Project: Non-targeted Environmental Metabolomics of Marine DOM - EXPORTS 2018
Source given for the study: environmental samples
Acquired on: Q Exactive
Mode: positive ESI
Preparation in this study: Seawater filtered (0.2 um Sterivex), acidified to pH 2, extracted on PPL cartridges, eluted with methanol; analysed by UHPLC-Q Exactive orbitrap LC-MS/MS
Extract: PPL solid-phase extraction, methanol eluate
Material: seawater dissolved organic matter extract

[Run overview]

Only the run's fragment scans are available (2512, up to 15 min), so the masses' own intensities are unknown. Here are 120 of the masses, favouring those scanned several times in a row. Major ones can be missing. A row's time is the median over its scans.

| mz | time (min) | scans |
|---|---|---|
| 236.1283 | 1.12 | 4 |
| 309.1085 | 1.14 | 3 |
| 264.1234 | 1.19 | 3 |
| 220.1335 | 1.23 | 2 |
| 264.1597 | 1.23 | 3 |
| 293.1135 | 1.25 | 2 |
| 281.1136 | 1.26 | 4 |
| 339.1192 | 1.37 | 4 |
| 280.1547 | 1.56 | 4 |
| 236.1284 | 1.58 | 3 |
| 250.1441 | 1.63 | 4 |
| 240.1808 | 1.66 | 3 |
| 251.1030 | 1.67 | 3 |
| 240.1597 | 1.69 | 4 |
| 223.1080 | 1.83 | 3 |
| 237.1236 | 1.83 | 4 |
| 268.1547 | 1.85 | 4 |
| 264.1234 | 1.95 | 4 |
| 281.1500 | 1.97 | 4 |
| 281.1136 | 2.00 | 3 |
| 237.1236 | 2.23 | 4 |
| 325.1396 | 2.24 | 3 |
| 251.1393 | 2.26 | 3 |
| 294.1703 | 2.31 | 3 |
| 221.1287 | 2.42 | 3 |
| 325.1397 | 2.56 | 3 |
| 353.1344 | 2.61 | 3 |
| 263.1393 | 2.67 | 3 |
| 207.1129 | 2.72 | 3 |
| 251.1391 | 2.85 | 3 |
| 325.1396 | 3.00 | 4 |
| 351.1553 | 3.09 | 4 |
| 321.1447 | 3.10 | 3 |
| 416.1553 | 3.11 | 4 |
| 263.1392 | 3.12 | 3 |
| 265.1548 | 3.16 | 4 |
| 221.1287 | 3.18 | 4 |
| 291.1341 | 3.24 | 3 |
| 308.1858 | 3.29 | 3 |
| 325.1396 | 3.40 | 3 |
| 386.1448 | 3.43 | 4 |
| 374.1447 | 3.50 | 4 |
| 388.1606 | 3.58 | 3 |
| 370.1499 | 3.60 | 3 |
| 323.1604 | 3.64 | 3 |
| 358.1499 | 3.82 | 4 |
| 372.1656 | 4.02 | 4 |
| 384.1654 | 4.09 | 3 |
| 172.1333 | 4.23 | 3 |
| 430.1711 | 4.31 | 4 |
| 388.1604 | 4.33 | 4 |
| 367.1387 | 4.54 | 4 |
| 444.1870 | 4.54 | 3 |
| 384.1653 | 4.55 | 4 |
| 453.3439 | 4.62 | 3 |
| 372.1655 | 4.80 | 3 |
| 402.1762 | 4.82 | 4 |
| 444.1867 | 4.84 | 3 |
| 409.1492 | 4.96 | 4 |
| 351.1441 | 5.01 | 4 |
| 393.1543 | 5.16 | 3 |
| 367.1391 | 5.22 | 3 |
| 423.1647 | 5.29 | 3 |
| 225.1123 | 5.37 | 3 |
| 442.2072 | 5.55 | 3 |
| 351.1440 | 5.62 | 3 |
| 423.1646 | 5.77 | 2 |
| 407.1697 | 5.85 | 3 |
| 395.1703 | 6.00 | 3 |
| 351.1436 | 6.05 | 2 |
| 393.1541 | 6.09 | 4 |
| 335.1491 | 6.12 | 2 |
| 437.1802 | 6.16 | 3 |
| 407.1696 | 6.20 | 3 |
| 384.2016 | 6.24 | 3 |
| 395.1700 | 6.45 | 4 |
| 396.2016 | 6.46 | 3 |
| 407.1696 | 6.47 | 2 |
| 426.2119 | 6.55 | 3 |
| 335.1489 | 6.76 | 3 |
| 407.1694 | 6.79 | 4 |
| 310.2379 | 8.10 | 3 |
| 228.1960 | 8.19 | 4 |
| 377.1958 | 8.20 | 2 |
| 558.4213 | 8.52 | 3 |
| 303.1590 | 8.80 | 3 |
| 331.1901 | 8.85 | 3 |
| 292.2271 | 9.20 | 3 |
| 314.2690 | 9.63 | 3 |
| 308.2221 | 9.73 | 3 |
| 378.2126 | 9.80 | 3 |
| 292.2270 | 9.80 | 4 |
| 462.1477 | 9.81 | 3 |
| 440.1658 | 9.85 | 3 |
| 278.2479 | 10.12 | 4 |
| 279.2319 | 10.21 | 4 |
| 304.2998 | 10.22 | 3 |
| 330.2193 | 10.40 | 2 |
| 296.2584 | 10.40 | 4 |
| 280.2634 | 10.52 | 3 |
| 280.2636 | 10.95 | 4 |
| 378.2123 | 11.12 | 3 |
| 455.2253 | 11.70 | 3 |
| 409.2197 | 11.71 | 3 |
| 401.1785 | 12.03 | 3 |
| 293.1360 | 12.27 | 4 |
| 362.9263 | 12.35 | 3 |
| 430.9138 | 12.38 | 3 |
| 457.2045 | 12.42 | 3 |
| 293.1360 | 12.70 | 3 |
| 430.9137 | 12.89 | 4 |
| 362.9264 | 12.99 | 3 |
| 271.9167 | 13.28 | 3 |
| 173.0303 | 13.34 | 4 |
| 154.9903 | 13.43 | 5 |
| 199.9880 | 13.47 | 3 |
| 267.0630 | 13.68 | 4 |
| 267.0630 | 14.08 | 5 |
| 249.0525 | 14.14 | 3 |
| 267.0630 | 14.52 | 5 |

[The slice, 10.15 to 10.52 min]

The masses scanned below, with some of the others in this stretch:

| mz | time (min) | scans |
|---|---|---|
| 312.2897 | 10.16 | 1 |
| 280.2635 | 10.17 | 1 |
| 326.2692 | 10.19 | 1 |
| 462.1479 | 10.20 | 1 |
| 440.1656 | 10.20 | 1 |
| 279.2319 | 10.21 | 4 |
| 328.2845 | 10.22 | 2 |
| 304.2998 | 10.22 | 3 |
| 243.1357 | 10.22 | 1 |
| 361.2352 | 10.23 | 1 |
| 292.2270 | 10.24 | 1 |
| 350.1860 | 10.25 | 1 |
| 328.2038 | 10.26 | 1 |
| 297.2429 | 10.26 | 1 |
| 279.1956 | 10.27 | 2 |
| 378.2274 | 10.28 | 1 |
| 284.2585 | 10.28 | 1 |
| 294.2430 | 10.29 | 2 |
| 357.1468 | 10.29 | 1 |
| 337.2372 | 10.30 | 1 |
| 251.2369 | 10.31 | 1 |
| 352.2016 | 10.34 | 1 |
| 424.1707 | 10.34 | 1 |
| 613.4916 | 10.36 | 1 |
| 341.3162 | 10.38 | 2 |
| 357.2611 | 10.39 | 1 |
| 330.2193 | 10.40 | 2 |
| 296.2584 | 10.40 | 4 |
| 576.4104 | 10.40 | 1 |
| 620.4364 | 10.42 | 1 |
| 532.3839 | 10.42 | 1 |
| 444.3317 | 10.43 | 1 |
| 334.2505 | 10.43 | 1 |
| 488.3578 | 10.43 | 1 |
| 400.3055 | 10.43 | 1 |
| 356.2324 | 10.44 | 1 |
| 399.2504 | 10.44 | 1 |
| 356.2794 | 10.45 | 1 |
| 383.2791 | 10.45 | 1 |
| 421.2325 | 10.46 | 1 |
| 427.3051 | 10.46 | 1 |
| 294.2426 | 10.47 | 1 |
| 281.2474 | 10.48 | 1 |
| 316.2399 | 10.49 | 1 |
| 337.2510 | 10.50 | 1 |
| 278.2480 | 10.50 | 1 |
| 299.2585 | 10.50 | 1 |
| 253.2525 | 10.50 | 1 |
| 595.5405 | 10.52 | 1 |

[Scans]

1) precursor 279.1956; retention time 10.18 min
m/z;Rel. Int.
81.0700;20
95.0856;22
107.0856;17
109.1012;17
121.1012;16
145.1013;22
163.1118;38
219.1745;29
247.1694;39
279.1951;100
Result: Ion formula C17H27O3+; adduct and structure open. Confidence 1.00.
Peaks:
- 81.0700: C6H9+
- 95.0856: C7H11+
- 107.0856: C8H11+
- 109.1012: C8H13+
- 121.1012: C9H13+
- 145.1013: C11H13+
- 163.1118: C11H15O+
- 219.1745: C15H23O+ (loss of C2H4O2)
- 247.1694: C16H23O2+ (loss of CH4O)
- 279.1951: C17H27O3+ (precursor)

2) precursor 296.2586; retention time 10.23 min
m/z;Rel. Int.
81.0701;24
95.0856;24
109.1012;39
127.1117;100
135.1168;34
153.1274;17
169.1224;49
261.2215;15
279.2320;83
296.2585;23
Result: Ion formula C18H34NO2+; adduct and structure open. Confidence 0.98.
Peaks:
- 81.0701: C6H9+
- 95.0856: C7H11+
- 109.1012: C8H13+
- 127.1117: C8H15O+
- 135.1168: C10H15+
- 153.1274: C10H17O+
- 169.1224: C10H17O2+
- 261.2215: C18H29O+ (loss of H2O + NH3)
- 279.2320: C18H31O2+ (loss of NH3)
- 296.2585: C18H34NO2+ (precursor)

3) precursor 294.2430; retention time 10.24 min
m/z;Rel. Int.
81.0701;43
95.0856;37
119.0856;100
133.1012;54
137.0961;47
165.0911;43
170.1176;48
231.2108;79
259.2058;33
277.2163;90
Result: Ion formula C18H32NO2+; adduct and structure open. Confidence 0.96.
Peaks:
- 81.0701: C6H9+
- 95.0856: C7H11+
- 119.0856: C9H11+
- 133.1012: C10H13+
- 137.0961: C9H13O+
- 165.0911: C10H13O2+
- 170.1176: C9H16NO2+
- 231.2108: C17H27+ (loss of CH5NO2)
- 259.2058: C18H27O+ (loss of H2O + NH3)
- 277.2163: C18H29O2+ (loss of NH3)

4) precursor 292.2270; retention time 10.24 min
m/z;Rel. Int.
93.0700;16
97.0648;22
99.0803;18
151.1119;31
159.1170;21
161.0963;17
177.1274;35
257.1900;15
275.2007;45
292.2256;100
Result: Best ion formula, uncertain: C18H30NO2+. Confidence 0.79.
Peaks:
- 93.0700: C7H9+
- 97.0648: C6H9O+
- 99.0803: C6H11O+
- 151.1119: C10H15O+
- 159.1170: C12H15+
- 161.0963: C11H13O+
- 177.1274: C12H17O+
- 257.1900: C18H25O+ (loss of H2O + NH3)
- 275.2007: C18H27O2+ (loss of NH3)
- 292.2256: C18H30NO2+ (precursor)

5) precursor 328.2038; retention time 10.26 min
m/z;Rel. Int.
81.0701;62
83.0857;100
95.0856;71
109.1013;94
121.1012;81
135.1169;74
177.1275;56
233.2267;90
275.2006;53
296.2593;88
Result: Low-mass fragments fit 135.1169 C10H15+, 121.1012 C9H13+, 109.1013 C8H13+, 95.0856 C7H11+, 83.0857 C6H11+, 81.0701 C6H9+.

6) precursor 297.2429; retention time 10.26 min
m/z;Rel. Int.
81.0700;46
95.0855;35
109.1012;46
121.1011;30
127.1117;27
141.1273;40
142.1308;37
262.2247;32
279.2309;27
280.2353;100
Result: C18H33O3+; most likely C18H32O3 as [M+H]+. No structure assigned.

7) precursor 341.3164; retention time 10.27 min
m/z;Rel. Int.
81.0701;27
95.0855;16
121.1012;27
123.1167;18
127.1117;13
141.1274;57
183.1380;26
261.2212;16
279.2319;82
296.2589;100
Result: Neutral losses: C2H7N to 296.2589. Low-mass fragments fit 141.1274 C9H17O+, 127.1117 C8H15O+, 123.1167 C9H15+, 121.1012 C9H13+, 95.0855 C7H11+, 81.0701 C6H9+. Ranked ion formulas (unconfirmed): C20H41N2O2+ 0.30.

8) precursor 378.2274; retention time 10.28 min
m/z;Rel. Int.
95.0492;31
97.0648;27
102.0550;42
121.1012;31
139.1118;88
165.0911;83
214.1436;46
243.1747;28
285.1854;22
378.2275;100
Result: C21H32NO5+; most likely C21H31NO5 as [M+H]+. No structure assigned. Confidence 0.87.
Peaks:
- 95.0492: C6H7O+
- 97.0648: C6H9O+
- 102.0550: C4H8NO2+
- 121.1012: C9H13+
- 139.1118: C9H15O+
- 165.0911: C10H13O2+
- 214.1436: C11H20NO3+
- 243.1747: C17H23O+
- 285.1854: C19H25O2+ (loss of C2H7NO3)
- 378.2275: C21H32NO5+ (precursor)

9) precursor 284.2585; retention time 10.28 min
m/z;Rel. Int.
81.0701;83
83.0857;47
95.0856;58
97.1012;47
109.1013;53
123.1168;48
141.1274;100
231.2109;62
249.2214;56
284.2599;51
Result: Ion formula C17H34NO2+; adduct and structure open. Confidence 1.00.
Peaks:
- 81.0701: C6H9+
- 83.0857: C6H11+
- 95.0856: C7H11+
- 97.1012: C7H13+
- 109.1013: C8H13+
- 123.1168: C9H15+
- 141.1274: C9H17O+
- 231.2109: C17H27+ (loss of 2 H2O + NH3)
- 249.2214: C17H29O+ (loss of H2O + NH3)
- 284.2599: C17H34NO2+ (precursor)

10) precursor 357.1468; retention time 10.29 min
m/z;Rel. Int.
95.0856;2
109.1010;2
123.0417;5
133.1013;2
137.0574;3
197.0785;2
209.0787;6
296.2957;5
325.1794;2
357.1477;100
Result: Low-mass fragments fit 133.1013 C10H13+, 109.1010 C8H13+, 95.0856 C7H11+.

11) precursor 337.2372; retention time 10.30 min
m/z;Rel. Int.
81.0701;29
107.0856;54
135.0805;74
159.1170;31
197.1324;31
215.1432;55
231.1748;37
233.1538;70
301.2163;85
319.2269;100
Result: Ion formula C20H33O4+; adduct and structure open. Confidence 1.00.
Peaks:
- 81.0701: C6H9+
- 107.0856: C8H11+
- 135.0805: C9H11O+
- 159.1170: C12H15+
- 231.1748: C16H23O+
- 233.1538: C15H21O2+
- 301.2163: C20H29O2+ (loss of 2 H2O)
- 319.2269: C20H31O3+ (loss of H2O)

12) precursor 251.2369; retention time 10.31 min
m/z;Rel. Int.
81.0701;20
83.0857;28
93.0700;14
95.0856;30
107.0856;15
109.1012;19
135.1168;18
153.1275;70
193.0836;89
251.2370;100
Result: Ion formula C17H31O+; adduct and structure open. Confidence 1.00.
Peaks:
- 81.0701: C6H9+
- 83.0857: C6H11+
- 93.0700: C7H9+
- 95.0856: C7H11+
- 107.0856: C8H11+
- 109.1012: C8H13+
- 135.1168: C10H15+
- 153.1275: C10H17O+ (loss of C7H14)
- 251.2370: C17H31O+ (precursor)

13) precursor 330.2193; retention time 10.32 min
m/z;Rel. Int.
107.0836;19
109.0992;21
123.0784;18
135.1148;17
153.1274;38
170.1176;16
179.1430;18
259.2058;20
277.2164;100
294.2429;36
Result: Neutral losses: HCl to 294.2429. Low-mass fragments fit 170.1176 C9H16NO2+, 153.1274 C10H17O+.

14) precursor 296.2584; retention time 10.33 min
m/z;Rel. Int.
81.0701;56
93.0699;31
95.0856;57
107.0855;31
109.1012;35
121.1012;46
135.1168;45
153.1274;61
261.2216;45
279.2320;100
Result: Ion formula C18H34NO2+; adduct and structure open. Confidence 1.00.
Peaks:
- 81.0701: C6H9+
- 93.0699: C7H9+
- 95.0856: C7H11+
- 107.0855: C8H11+
- 109.1012: C8H13+
- 121.1012: C9H13+
- 135.1168: C10H15+
- 153.1274: C10H17O+
- 261.2216: C18H29O+ (loss of H2O + NH3)
- 279.2320: C18H31O2+ (loss of NH3)

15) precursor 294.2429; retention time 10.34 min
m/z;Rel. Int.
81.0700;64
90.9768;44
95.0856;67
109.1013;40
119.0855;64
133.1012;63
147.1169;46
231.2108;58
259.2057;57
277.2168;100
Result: Best ion formula, uncertain: C18H32NO2+. Confidence 0.90.
Peaks:
- 81.0700: C6H9+
- 95.0856: C7H11+
- 109.1013: C8H13+
- 119.0855: C9H11+
- 133.1012: C10H13+
- 147.1169: C11H15+
- 231.2108: C17H27+ (loss of CH5NO2)
- 259.2057: C18H27O+ (loss of H2O + NH3)
- 277.2168: C18H29O2+ (loss of NH3)

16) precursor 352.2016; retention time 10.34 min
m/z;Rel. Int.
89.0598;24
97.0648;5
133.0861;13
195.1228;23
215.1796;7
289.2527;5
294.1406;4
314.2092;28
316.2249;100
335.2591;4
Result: Neutral losses: HCl to 316.2249. Low-mass fragments fit 133.0861 C6H13O3+, 97.0648 C6H9O+, 89.0598 C4H9O2+. Possible markers: 89.0598 (polyethylene glycol unit).

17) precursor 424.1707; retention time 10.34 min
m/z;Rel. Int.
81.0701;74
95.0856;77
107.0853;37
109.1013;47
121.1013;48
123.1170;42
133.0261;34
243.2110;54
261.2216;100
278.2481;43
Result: Low-mass fragments fit 123.1170 C9H15+, 121.1013 C9H13+, 109.1013 C8H13+, 107.0853 C8H11+, 95.0856 C7H11+, 81.0701 C6H9+. Ranked ion formulas (unconfirmed): C15H32NNaO9P+ 0.13; C21H31NO4PS+ 0.09.

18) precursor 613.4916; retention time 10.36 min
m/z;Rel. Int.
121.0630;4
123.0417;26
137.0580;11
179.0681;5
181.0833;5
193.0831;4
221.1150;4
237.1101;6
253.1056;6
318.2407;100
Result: A weak lead: FA 18:2;O amide, C18H33NO2, [2M+Na]+. This ion alone may not settle the call. Confidence 0.51.
Peaks:
- 123.0417: C5H8NaO2+
- 137.0580: C6H10NaO2+
- 179.0681: C8H12NaO3+
- 181.0833: C8H14NaO3+
- 193.0831: C9H14NaO3+
- 221.1150: C11H18NaO3+
- 237.1101: C11H18NaO4+
- 318.2407: C18H33NNaO2+

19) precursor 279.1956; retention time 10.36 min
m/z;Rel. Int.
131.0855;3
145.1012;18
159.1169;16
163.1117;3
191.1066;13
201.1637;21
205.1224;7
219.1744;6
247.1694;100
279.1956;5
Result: Ion formula C17H27O3+; adduct and structure open. Confidence 1.00.
Peaks:
- 145.1012: C11H13+
- 159.1169: C12H15+
- 191.1066: C12H15O2+ (loss of C5H12O)
- 201.1637: C15H21+ (loss of C2H6O3)
- 205.1224: C13H17O2+ (loss of C4H10O)
- 219.1744: C15H23O+ (loss of C2H4O2)
- 247.1694: C16H23O2+ (loss of CH4O)
- 279.1956: C17H27O3+ (precursor)

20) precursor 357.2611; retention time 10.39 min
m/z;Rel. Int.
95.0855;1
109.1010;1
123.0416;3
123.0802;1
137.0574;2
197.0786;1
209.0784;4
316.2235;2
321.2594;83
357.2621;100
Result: Ion formula C18H38NaO5+; adduct and structure open. This ion alone may not settle the call.

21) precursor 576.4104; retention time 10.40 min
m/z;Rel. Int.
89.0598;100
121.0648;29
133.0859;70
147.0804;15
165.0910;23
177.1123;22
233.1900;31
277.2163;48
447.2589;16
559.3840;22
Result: Tentatively Anapoe-X-114, CC(C)(C)CC(C)(C)c1ccc(OCCOCCOCCOCCOCCOCCOCCOCCO)cc1 (C30H54O9, [M+NH4]+). Confidence 0.53.
Possible structures for C30H54O9 [M+NH4]+ (probability):
- Anapoe-X-114, CC(C)(C)CC(C)(C)c1ccc(OCCOCCOCCOCCOCCOCCOCCOCCO)cc1 0.53
- CCCCCCCCc1ccc(OCCOCCOCCOCCOCCOCCOCCOCCO)cc1 0.11
- not listed 0.36
Peaks:
- 89.0598: C4H9O2+
- 121.0648: C8H9O+
- 133.0859: C6H13O3+
- 147.0804: C10H11O+
- 165.0910: C10H13O2+
- 177.1123: C8H17O4+
- 233.1900: C16H25O+
- 277.2163: C18H29O2+
- 447.2589: C22H39O9+
- 559.3840: C30H55O9+ (loss of NH3)

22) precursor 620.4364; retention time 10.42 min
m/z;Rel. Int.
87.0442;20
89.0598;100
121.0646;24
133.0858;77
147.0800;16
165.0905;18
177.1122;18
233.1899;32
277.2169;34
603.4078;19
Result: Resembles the [M+NH4]+ spectrum of Nonoxynol-9 (CCCCCCCCCc1ccc(OCCOCCOCCOCCOCCOCCOCCOCCOCCO)cc1, m/z 634.4525); the precursor differs by -CH2. So [M+NH4]+ of C32H58O10. Reads as one CH2 fewer (demethylated form or lower homolog). The link is tentative.
Peaks:
- 87.0442: C4H7O2+
- 89.0598: C4H9O2+
- 121.0646: C8H9O+
- 133.0858: C6H13O3+
- 147.0800: C10H11O+
- 165.0905: C10H13O2+
- 177.1122: C8H17O4+
- 233.1899: C16H25O+
- 277.2169: C18H29O2+

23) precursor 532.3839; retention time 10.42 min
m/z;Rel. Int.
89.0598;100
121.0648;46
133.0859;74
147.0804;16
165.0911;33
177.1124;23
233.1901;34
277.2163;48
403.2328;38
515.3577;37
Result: [M+NH4]+ of C28H50O8, probably CC(C)(C)CC(C)(C)c1ccc(OCCOCCOCCOCCOCCOCCOCCO)cc1. Confidence 0.75.
Possible structures for C28H50O8 [M+NH4]+ (probability):
- CC(C)(C)CC(C)(C)c1ccc(OCCOCCOCCOCCOCCOCCOCCO)cc1 0.75
- not listed 0.25
Peaks:
- 121.0648: C8H9O+
- 147.0804: C10H11O+
- 165.0911: C10H13O2+
- 233.1901: C16H25O+ from *CCOc1ccc(C(C)(C)CC(C)(C)C)cc1
- 277.2163: C18H29O2+ from *CCOCCOc1ccc(C(C)(C)CC(C)(C)C)cc1
- 403.2328: C20H35O8+ from *c1ccc(OCCOCCOCCOCCOCCOCCOCCO)cc1
- 515.3577: C28H51O8+ (loss of NH3)

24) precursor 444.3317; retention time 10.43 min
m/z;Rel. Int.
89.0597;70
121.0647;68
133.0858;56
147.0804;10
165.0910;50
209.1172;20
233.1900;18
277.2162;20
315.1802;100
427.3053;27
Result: [M+NH4]+ of C24H42O6, probably CC(C)(C)CC(C)(C)c1ccc(OCCOCCOCCOCCOCCO)cc1. Confidence 0.77. Likely class: Benzene and substituted derivatives.
Possible structures for C24H42O6 [M+NH4]+ (probability):
- CC(C)(C)CC(C)(C)c1ccc(OCCOCCOCCOCCOCCO)cc1 0.77
- not listed 0.23
Peaks:
- 121.0647: C8H9O+
- 147.0804: C10H11O+
- 165.0910: C10H13O2+
- 209.1172: C12H17O3+
- 233.1900: C16H25O+ from *CCOc1ccc(C(C)(C)CC(C)(C)C)cc1
- 315.1802: C16H27O6+ from *c1ccc(OCCOCCOCCOCCOCCO)cc1
- 427.3053: C24H43O6+ (loss of NH3)

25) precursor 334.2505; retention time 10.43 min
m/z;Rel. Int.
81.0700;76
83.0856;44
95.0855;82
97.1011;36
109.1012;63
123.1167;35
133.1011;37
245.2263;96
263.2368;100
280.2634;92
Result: Low-mass fragments fit 133.1011 C10H13+, 123.1167 C9H15+, 109.1012 C8H13+, 97.1011 C7H13+, 95.0855 C7H11+, 83.0856 C6H11+, 81.0700 C6H9+.

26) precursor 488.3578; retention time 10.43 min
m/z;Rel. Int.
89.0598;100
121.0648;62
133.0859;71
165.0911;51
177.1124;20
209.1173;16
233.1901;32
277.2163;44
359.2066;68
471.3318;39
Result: [M+NH4]+ of C26H46O7, probably CC(C)(C)CC(C)(C)c1ccc(OCCOCCOCCOCCOCCOCCO)cc1. Confidence 0.78.
Possible structures for C26H46O7 [M+NH4]+ (probability):
- CC(C)(C)CC(C)(C)c1ccc(OCCOCCOCCOCCOCCOCCO)cc1 0.78
- not listed 0.22
Peaks:
- 121.0648: C8H9O+
- 165.0911: C10H13O2+
- 209.1173: C12H17O3+
- 233.1901: C16H25O+ from *CCOc1ccc(C(C)(C)CC(C)(C)C)cc1
- 359.2066: C18H31O7+ from *c1ccc(OCCOCCOCCOCCOCCOCCO)cc1
- 471.3318: C26H47O7+ (loss of NH3)

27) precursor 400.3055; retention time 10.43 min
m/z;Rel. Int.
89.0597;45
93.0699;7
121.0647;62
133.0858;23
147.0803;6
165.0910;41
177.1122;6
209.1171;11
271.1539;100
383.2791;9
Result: [M+NH4]+ of C22H38O5, probably Triton X-45(n=4), CC(C)(C)CC(C)(C)c1ccc(OCCOCCOCCOCCO)cc1. Confidence 0.79.
Possible structures for C22H38O5 [M+NH4]+ (probability):
- Triton X-45(n=4), CC(C)(C)CC(C)(C)c1ccc(OCCOCCOCCOCCO)cc1 0.79
- not listed 0.21
Peaks:
- 93.0699: C7H9+
- 121.0647: C8H9O+
- 147.0803: C10H11O+
- 165.0910: C10H13O2+
- 209.1171: C12H17O3+
- 271.1539: C14H23O5+ from *c1ccc(OCCOCCOCCOCCO)cc1
- 383.2791: C22H39O5+ (loss of NH3)

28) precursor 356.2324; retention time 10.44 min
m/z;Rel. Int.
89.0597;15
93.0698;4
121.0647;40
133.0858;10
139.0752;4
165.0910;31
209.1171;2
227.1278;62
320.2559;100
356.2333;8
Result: Neutral losses: HCl to 320.2559. Low-mass fragments fit 133.0858 C6H13O3+, 121.0647 C8H9O+, 89.0597 C4H9O2+. Possible markers: 89.0597 (polyethylene glycol unit).

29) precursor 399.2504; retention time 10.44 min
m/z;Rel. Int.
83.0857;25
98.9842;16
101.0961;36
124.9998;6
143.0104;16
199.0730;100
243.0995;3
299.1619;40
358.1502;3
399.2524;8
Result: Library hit: Tri(butoxyethyl)phosphate; C18H39O7P; [M+H]+; CCCCOCCOP(=O)(OCCOCCCC)OCCOCCCC. A positional isomer or stereoisomer could give the same spectrum.
Peaks:
- 83.0857: C6H11+
- 98.9842: H4O4P+
- 101.0961: C6H13O+ from *CCOCCCC
- 124.9998: C2H6O4P+
- 143.0104: C2H8O5P+
- 199.0730: C6H16O5P+
- 243.0995: C8H20O6P+
- 299.1619: C12H28O6P+ from *OP(=O)(OCCOCCCC)OCCOCCCC
- 399.2524: C18H40O7P+ (precursor)

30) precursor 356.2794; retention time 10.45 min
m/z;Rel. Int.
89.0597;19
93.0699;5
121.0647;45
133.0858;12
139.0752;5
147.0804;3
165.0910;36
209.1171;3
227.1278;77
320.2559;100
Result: Ion formula C20H38NO4+; adduct and structure open. Confidence 0.97.
Peaks:
- 93.0699: C7H9+
- 121.0647: C8H9O+
- 139.0752: C8H11O2+
- 165.0910: C10H13O2+
- 227.1278: C12H19O4+

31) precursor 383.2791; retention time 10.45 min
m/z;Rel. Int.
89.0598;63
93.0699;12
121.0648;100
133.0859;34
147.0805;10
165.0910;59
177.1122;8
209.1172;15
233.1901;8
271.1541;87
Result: Appears at about the same time as scan 27, and together they fit one molecule, C22H38O5, as [M+NH4]+ there and [M+H]+ here. [M+H]+ of C22H38O5, probably Triton X-45(n=4), CC(C)(C)CC(C)(C)c1ccc(OCCOCCOCCOCCO)cc1. Confidence 0.76. Likely class: Benzene and substituted derivatives.
Possible structures for C22H38O5 [M+H]+ (probability):
- Triton X-45(n=4), CC(C)(C)CC(C)(C)c1ccc(OCCOCCOCCOCCO)cc1 0.76
- not listed 0.24
Peaks:
- 93.0699: C7H9+
- 121.0648: C8H9O+
- 147.0805: C10H11O+
- 165.0910: C10H13O2+
- 209.1172: C12H17O3+
- 233.1901: C16H25O+ from *CCOc1ccc(C(C)(C)CC(C)(C)C)cc1
- 271.1541: C14H23O5+ from *c1ccc(OCCOCCOCCOCCO)cc1

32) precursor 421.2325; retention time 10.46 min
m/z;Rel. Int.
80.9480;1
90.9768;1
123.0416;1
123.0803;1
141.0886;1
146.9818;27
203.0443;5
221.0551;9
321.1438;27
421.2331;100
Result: Comes out with scan 29, and together they fit one molecule, C18H39O7P, as [M+H]+ there and [M+Na]+ here. So this ion is probably C18H39NaO7P+.
Possible structures for C18H39O7P [M+Na]+ (probability):
- Tri(butoxyethyl)phosphate, CCCCOCCOP(=O)(OCCOCCCC)OCCOCCCC 0.17
- not listed 0.83
Peaks:
- 141.0886: C6H14NaO2+
- 146.9818: C2H5NaO4P+
- 203.0443: C6H13NaO4P+
- 221.0551: C6H15NaO5P+
- 321.1438: C12H27NaO6P+
- 421.2331: C18H39NaO7P+ (precursor)

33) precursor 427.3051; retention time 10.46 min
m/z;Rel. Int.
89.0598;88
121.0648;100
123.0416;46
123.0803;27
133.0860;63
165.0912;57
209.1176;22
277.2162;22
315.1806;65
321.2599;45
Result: Appears at about the same time as scan 24, and the two masses fit one molecule, C24H42O6, as [M+NH4]+ there and [M+H]+ here. Tentatively CC(C)(C)CC(C)(C)c1ccc(OCCOCCOCCOCCOCCO)cc1 or a related isomer (C24H42O6, [M+H]+). Confidence 0.51.
Possible structures for C24H42O6 [M+H]+ (probability):
- CC(C)(C)CC(C)(C)c1ccc(OCCOCCOCCOCCOCCO)cc1 0.27
- CCCCCCCCc1ccc(OCCOCCOCCOCCOCCO)cc1 0.03
- not listed 0.70
Peaks:
- 121.0648: C8H9O+
- 165.0912: C10H13O2+
- 209.1176: C12H17O3+
- 277.2162: C18H29O2+
- 315.1806: C16H27O6+

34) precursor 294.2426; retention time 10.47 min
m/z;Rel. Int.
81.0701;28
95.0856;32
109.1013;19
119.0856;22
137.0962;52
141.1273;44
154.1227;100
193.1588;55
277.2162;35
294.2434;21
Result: Best ion formula, uncertain: C18H32NO2+. Confidence 0.81.
Peaks:
- 81.0701: C6H9+
- 95.0856: C7H11+
- 109.1013: C8H13+
- 119.0856: C9H11+
- 137.0962: C9H13O+
- 141.1273: C9H17O+
- 154.1227: C9H16NO+
- 193.1588: C13H21O+
- 277.2162: C18H29O2+ (loss of NH3)
- 294.2434: C18H32NO2+ (precursor)

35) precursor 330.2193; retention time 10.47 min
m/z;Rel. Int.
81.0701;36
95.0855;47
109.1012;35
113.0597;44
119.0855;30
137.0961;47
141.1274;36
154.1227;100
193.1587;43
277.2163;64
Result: Low-mass fragments fit 154.1227 C9H16NO+, 141.1274 C9H17O+, 137.0961 C9H13O+, 119.0855 C9H11+, 113.0597 C6H9O2+, 109.1012 C8H13+, 95.0855 C7H11+, 81.0701 C6H9+.

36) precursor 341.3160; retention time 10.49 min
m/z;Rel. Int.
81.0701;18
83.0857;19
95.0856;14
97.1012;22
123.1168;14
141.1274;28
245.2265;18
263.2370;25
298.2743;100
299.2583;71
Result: Best ion formula, uncertain: C20H41N2O2+. A better scan would help confirm this. Confidence 0.62.
Possible structures for C20H40N2O2 [M+H]+ (probability):
- CC(C)CCC(CC(=O)NCCCN(C)C)C1CCOC(C)(C)C1 0.27
- not listed 0.73
Peaks:
- 81.0701: C6H9+
- 83.0857: C6H11+
- 95.0856: C7H11+
- 97.1012: C7H13+
- 123.1168: C9H15+
- 141.1274: C9H17O+
- 245.2265: C18H29+
- 263.2370: C18H31O+
- 298.2743: C18H36NO2+ (loss of C2H5N)

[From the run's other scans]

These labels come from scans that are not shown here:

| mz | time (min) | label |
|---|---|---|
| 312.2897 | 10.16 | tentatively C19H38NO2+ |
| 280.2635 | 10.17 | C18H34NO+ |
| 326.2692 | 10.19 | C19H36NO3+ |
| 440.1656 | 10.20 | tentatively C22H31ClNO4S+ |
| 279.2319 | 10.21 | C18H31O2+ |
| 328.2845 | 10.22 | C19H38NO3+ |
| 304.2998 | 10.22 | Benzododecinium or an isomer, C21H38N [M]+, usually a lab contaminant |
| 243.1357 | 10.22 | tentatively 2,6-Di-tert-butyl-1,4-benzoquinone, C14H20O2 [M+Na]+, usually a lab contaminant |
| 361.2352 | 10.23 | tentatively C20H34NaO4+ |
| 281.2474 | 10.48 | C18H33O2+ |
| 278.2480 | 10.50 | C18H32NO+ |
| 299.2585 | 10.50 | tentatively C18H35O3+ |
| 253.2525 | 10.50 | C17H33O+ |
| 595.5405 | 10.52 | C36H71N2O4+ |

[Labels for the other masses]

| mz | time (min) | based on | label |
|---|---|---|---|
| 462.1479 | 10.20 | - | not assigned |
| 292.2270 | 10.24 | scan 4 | tentatively C18H30NO2+ |
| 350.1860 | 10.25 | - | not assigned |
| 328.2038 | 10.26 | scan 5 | not assigned |
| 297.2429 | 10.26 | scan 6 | probably C18H32O3 [M+H]+ |
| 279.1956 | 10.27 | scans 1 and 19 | C17H27O3+ |
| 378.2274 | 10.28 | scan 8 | probably C21H31NO5 [M+H]+ |
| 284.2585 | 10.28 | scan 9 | C17H34NO2+ |
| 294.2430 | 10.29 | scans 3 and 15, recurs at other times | C18H32NO2+ (perhaps background, or a peak's tail) |
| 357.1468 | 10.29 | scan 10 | not assigned |
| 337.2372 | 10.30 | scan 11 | C20H33O4+ |
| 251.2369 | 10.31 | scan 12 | C17H31O+ |
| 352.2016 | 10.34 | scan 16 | not assigned |
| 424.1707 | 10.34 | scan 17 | not assigned |
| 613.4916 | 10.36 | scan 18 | tentatively FA 18:2;O amide, C18H33NO2 [2M+Na]+ |
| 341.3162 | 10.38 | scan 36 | tentatively C20H41N2O2+ |
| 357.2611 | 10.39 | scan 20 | probably C18H38NaO5+ |
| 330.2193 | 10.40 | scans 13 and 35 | not assigned |
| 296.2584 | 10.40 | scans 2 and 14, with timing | probably [M+H]+ of the molecule that gives 613.4916 (tentatively FA 18:2;O amide) |
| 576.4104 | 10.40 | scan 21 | tentatively Anapoe-X-114, C30H54O9 [M+NH4]+, usually a lab contaminant |
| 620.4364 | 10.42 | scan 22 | probably C32H58O10 [M+NH4]+, in a PEG-type series, so probably a contaminant |
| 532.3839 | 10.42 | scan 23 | likely CC(C)(C)CC(C)(C)c1ccc(OCCOCCOCCOCCOCCOCCOCCO)cc1, C28H50O8 [M+NH4]+, usually a lab contaminant |
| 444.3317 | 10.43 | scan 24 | likely CC(C)(C)CC(C)(C)c1ccc(OCCOCCOCCOCCOCCO)cc1, C24H42O6 [M+NH4]+, usually a lab contaminant |
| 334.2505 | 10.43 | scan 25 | not assigned |
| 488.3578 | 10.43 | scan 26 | likely CC(C)(C)CC(C)(C)c1ccc(OCCOCCOCCOCCOCCOCCO)cc1, C26H46O7 [M+NH4]+, usually a lab contaminant |
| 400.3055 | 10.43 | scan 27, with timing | probably [M+NH4]+ of the molecule that gives 383.2791 (likely Triton X-45(n=4)), usually a lab contaminant |
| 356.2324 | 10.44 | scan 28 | not assigned |
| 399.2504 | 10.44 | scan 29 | putatively Tri(butoxyethyl)phosphate, C18H39O7P [M+H]+, usually a lab contaminant |
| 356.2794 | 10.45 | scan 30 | C20H38NO4+, in a PEG-type series, so probably a contaminant |
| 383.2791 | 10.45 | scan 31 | likely Triton X-45(n=4), C22H38O5 [M+H]+, usually a lab contaminant |
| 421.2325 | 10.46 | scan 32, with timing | probably [M+Na]+ of the molecule that gives 399.2504 (putatively Tri(butoxyethyl)phosphate), usually a lab contaminant |
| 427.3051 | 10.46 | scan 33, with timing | probably [M+H]+ of the molecule that gives 444.3317 (likely CC(C)(C)CC(C)(C)c1ccc(OCCOCCOCCOCCOCCO)cc1), usually a lab contaminant |
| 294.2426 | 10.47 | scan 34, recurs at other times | tentatively C18H32NO2+ (perhaps background, or a peak's tail) |
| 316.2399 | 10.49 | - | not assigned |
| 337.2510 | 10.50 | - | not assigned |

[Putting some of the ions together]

- At 10.36 min, 2 masses probably come from one molecule, tentatively FA 18:2;O amide (C18H33NO2): 613.4916 [2M+Na]+ and 296.2584 [M+H]+.
- At 10.43 min, 2 masses probably come from one molecule, likely CC(C)(C)CC(C)(C)c1ccc(OCCOCCOCCOCCOCCO)cc1 (C24H42O6), usually a lab contaminant: 444.3317 [M+NH4]+ and 427.3051 [M+H]+.
- At 10.44 min, 2 masses probably come from one molecule, putatively Tri(butoxyethyl)phosphate (C18H39O7P), usually a lab contaminant: 399.2504 [M+H]+ and 421.2325 [M+Na]+.
- At 10.45 min, 2 masses probably come from one molecule, likely Triton X-45(n=4) (C22H38O5), usually a lab contaminant: 383.2791 [M+H]+ and 400.3055 [M+NH4]+.